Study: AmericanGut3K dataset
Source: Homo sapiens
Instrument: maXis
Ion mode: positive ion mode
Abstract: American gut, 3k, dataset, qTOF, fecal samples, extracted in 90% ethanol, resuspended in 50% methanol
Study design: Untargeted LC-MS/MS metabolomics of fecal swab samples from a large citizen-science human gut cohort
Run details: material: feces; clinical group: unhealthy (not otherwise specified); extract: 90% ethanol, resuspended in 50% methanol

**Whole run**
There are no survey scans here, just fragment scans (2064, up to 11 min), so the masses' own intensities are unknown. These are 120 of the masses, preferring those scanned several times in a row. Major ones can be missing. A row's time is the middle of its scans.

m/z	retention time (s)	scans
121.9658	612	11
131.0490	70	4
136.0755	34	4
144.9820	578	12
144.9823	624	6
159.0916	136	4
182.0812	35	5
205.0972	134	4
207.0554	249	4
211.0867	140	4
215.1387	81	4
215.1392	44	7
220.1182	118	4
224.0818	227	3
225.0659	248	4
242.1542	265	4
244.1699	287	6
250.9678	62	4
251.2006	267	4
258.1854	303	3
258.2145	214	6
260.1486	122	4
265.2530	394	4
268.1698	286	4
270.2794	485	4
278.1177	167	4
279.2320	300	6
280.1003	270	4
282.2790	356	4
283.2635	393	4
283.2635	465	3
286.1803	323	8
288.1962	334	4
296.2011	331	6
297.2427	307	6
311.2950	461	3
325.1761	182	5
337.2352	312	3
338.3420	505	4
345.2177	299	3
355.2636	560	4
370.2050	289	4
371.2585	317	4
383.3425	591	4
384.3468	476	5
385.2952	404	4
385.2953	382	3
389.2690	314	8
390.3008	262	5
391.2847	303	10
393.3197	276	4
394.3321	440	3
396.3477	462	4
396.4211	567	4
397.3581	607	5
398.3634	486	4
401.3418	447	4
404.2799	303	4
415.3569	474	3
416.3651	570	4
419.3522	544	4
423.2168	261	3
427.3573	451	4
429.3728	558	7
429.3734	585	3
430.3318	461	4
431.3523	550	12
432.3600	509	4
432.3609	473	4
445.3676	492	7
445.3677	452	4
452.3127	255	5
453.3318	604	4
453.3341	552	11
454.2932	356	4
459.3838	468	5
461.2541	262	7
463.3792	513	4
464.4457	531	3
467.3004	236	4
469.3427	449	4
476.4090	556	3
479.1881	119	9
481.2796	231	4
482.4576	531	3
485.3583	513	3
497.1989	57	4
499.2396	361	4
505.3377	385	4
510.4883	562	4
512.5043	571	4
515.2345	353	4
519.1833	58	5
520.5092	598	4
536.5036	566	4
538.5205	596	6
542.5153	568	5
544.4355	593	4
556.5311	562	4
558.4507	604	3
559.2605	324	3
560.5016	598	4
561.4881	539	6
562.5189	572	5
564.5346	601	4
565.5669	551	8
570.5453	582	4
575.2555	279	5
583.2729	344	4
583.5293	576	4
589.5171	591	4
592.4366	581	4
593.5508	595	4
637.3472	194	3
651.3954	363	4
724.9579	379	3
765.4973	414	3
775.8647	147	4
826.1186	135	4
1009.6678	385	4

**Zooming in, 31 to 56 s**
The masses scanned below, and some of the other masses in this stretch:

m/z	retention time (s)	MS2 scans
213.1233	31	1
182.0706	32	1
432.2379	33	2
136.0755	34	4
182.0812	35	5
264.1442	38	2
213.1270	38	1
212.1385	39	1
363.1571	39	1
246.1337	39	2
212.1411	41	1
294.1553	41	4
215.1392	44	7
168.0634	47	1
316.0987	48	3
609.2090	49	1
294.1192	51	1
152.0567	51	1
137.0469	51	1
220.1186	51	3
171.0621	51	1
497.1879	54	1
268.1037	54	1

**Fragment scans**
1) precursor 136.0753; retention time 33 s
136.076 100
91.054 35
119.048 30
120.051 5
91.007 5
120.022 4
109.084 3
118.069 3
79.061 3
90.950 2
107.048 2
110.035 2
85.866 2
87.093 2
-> The ion is C8H10NO+. May be an in-source fragment. Estimated probability 0.91.
Annotated peaks:
- m/z 136.076 precursor
- m/z 119.048 C8H7O+ (loss of NH3)
- m/z 107.048 C7H7O+ (loss of CH3N)
- m/z 91.054 C7H7+ (loss of CH3NO)

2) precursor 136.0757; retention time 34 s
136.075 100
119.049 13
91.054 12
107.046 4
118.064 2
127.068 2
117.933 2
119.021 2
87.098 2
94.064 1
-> The ion is C8H10NO+. This scan alone may not settle the call. Estimated probability 0.98.
Annotated peaks:
- m/z 136.075 precursor
- m/z 119.049 C8H7O+ (loss of NH3)
- m/z 118.064 C8H8N+ (loss of H2O)
- m/z 91.054 C7H7+ (loss of CH3NO)

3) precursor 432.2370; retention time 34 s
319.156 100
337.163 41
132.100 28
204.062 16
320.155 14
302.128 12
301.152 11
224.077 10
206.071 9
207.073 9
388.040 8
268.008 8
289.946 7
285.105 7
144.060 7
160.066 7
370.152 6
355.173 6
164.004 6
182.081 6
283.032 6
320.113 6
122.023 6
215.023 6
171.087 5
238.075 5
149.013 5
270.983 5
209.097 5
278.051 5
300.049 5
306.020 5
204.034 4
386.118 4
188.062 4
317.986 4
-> Low-mass fragments fit 171.087 C6H11N4O2+, 122.023 C6H4NO2+.

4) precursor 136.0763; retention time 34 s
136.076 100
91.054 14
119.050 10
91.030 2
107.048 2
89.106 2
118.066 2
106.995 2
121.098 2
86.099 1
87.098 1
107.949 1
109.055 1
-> Losses from the precursor: NH3 to 119.050, H2O to 118.066, CH3NO to 91.054.

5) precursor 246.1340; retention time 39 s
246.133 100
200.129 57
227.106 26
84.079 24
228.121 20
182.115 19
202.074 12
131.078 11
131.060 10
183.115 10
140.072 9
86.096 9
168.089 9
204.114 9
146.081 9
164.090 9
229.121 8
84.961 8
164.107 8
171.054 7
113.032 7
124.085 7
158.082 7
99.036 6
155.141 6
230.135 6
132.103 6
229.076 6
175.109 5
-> The ion is C11H20NO5+. This scan alone may not settle the call.

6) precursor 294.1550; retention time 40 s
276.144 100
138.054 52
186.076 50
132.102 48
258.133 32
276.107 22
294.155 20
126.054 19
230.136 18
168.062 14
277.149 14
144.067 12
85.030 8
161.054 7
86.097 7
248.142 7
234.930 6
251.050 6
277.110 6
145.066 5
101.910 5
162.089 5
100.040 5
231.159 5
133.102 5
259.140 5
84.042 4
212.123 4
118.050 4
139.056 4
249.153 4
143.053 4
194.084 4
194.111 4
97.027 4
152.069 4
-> C12H24NO7+; most likely C12H23NO7 as [M+H]+. No structure assigned. Estimated probability 0.77.
Annotated peaks:
- m/z 294.155 precursor
- m/z 276.144 C12H22NO6+ (loss of H2O)
- m/z 258.133 C12H20NO5+ (loss of 2 H2O)
- m/z 138.054 C7H8NO2+
- m/z 133.102 C10H13+
- m/z 132.102 C6H14NO2+ (loss of C6H10O5)
- m/z 118.050 C4H8NO3+ (loss of C8H16O4)
- m/z 100.040 C4H6NO2+ (loss of C8H18O5)
- m/z 86.097 C5H12N+

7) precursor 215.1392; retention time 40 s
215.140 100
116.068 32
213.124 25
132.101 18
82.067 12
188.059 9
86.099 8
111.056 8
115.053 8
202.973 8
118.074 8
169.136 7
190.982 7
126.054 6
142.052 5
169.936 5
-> The ion is C10H19N2O3+. This scan alone may not settle the call.

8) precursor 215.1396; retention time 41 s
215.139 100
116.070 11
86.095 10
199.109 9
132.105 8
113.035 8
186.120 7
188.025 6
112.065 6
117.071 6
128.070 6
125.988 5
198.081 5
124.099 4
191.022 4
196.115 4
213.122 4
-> Tentative composition C10H19N2O3+. This scan alone may not settle the call.

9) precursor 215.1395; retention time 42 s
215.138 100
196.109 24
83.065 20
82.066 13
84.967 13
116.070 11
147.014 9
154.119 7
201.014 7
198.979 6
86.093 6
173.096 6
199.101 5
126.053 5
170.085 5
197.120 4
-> The ion is C10H19N2O3+. This scan alone may not settle the call.

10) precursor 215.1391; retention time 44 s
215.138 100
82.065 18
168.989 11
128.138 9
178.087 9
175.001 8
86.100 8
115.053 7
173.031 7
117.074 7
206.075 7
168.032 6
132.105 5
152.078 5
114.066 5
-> Tentative composition C10H19N2O3+. This scan alone may not settle the call.

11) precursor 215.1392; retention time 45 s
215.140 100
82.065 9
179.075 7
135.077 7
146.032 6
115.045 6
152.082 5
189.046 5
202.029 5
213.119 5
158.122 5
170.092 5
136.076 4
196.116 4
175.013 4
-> The ion is C10H19N2O3+. This scan alone may not settle the call.

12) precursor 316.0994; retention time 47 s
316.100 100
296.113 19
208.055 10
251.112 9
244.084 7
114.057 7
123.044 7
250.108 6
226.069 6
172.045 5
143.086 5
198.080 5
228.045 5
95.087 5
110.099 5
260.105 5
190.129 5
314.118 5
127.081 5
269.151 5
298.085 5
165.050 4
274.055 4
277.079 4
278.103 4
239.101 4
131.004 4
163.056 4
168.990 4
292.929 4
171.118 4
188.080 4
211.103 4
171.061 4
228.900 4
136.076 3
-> Tentative composition C11H19NNaO8+. This ion alone may not settle the call.

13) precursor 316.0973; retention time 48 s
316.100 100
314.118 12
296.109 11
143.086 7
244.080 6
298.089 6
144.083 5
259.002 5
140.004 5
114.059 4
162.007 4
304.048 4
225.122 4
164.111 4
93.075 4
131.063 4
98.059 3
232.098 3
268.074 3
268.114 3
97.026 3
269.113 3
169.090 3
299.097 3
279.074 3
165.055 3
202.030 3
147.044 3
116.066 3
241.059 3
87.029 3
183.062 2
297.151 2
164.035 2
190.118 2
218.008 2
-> Low-mass fragments fit 98.059 C5H8NO+.

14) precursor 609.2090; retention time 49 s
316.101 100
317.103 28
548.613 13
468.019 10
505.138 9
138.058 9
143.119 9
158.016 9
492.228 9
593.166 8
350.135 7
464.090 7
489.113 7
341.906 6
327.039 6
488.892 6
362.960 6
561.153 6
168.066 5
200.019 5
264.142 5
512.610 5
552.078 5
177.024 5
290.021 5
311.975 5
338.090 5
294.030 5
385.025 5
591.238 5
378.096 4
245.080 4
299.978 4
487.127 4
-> Tentatively N-Acetylmuramic Acid, CC(=O)NC1C(O)OC(CO)C(O)C1OC(C)C(=O)O or a related isomer (C11H19NO8, [2M+Na]+). This ion alone may not settle the call. Estimated probability 0.54.
Annotated peaks:
- m/z 487.127 C15H28NaO16+ (loss of C7H10N2)
- m/z 385.025 C11H13O15+
- m/z 316.101 C11H19NNaO8+
- m/z 245.080 C14H13O4+
- m/z 200.019 C7H6NO6+
- m/z 168.066 C8H10NO3+
- m/z 143.119 C7H15N2O+

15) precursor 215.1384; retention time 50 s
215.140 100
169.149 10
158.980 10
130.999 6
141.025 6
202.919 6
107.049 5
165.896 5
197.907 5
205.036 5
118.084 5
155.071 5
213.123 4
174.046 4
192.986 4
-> Tentative composition C10H19N2O3+. This scan alone may not settle the call.

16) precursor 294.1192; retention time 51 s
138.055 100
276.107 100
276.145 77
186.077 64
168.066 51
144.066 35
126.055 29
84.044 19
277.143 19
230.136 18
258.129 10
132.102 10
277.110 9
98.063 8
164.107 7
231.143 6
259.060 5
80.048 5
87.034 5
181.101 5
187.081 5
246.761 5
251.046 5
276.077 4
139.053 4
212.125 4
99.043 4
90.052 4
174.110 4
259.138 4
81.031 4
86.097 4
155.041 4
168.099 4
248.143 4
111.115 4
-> Tentatively N-Acetylmuramic Acid, CC(=O)NC1C(O)OC(CO)C(O)C1OC(C)C(=O)O (C11H19NO8, [M+H]+). Estimated probability 0.59. Likely class: Organooxygen compounds.
Annotated peaks:
- m/z 276.107 C11H18NO7+ (loss of H2O)
- m/z 186.077 C8H12NO4+ (loss of C3H8O4)
- m/z 168.066 C8H10NO3+
- m/z 164.107 C10H14NO+
- m/z 144.066 C6H10NO3+ (loss of C5H10O5)
- m/z 138.055 C7H8NO2+
- m/z 132.102 C6H14NO2+ (loss of C5H6O6)
- m/z 126.055 C6H8NO2+ (loss of C5H12O6)
- m/z 84.044 C4H6NO+
Ranked candidates for C11H19NO8 [M+H]+:
- N-Acetylmuramic Acid, CC(=O)NC1C(O)OC(CO)C(O)C1OC(C)C(=O)O: 0.66
- other: 0.34

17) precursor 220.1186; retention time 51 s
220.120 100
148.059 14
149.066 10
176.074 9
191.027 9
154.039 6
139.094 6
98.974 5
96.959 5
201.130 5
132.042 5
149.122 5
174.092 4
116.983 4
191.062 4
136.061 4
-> Tentative composition C10H14N5O+. This scan alone may not settle the call.

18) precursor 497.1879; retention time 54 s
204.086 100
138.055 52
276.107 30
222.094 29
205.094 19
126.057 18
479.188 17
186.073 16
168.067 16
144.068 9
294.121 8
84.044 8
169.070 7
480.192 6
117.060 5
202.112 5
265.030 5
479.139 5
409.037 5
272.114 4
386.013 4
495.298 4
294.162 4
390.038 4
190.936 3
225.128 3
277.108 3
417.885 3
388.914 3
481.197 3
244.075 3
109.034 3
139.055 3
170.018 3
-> Low-mass fragments fit 138.055 C7H8NO2+, 84.044 C4H6NO+.

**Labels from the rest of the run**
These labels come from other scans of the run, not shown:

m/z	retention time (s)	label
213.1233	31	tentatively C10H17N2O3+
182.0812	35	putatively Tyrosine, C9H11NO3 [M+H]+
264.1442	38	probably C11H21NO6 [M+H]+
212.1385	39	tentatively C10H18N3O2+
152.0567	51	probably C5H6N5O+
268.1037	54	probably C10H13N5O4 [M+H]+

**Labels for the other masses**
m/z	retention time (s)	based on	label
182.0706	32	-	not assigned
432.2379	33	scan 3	not assigned
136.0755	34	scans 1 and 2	C8H10NO+
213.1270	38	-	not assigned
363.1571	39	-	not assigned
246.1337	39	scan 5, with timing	probably [M+H-H2O]+ of the molecule that gives 264.1442 (C11H21NO6)
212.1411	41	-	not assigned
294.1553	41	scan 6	probably C12H23NO7 [M+H]+
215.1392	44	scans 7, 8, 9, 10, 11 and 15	probably C10H19N2O3+
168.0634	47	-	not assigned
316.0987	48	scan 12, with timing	probably [M+Na]+ of the molecule that gives 609.2090 (tentatively N-Acetylmuramic Acid or an isomer)
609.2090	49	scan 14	tentatively N-Acetylmuramic Acid or an isomer, C11H19NO8 [2M+Na]+
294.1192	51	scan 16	tentatively N-Acetylmuramic Acid, C11H19NO8 [M+H]+
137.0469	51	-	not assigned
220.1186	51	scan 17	tentatively C10H14N5O+
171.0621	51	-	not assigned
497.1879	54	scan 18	not assigned

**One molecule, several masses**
- At 38 s, 2 masses probably come from one molecule, C11H21NO6: 264.1442 [M+H]+ and 246.1337 [M+H-H2O]+.
- At 49 s, 2 masses probably come from one molecule, tentatively N-Acetylmuramic Acid or an isomer (C11H19NO8): 609.2090 [2M+Na]+ and 316.0987 [M+Na]+.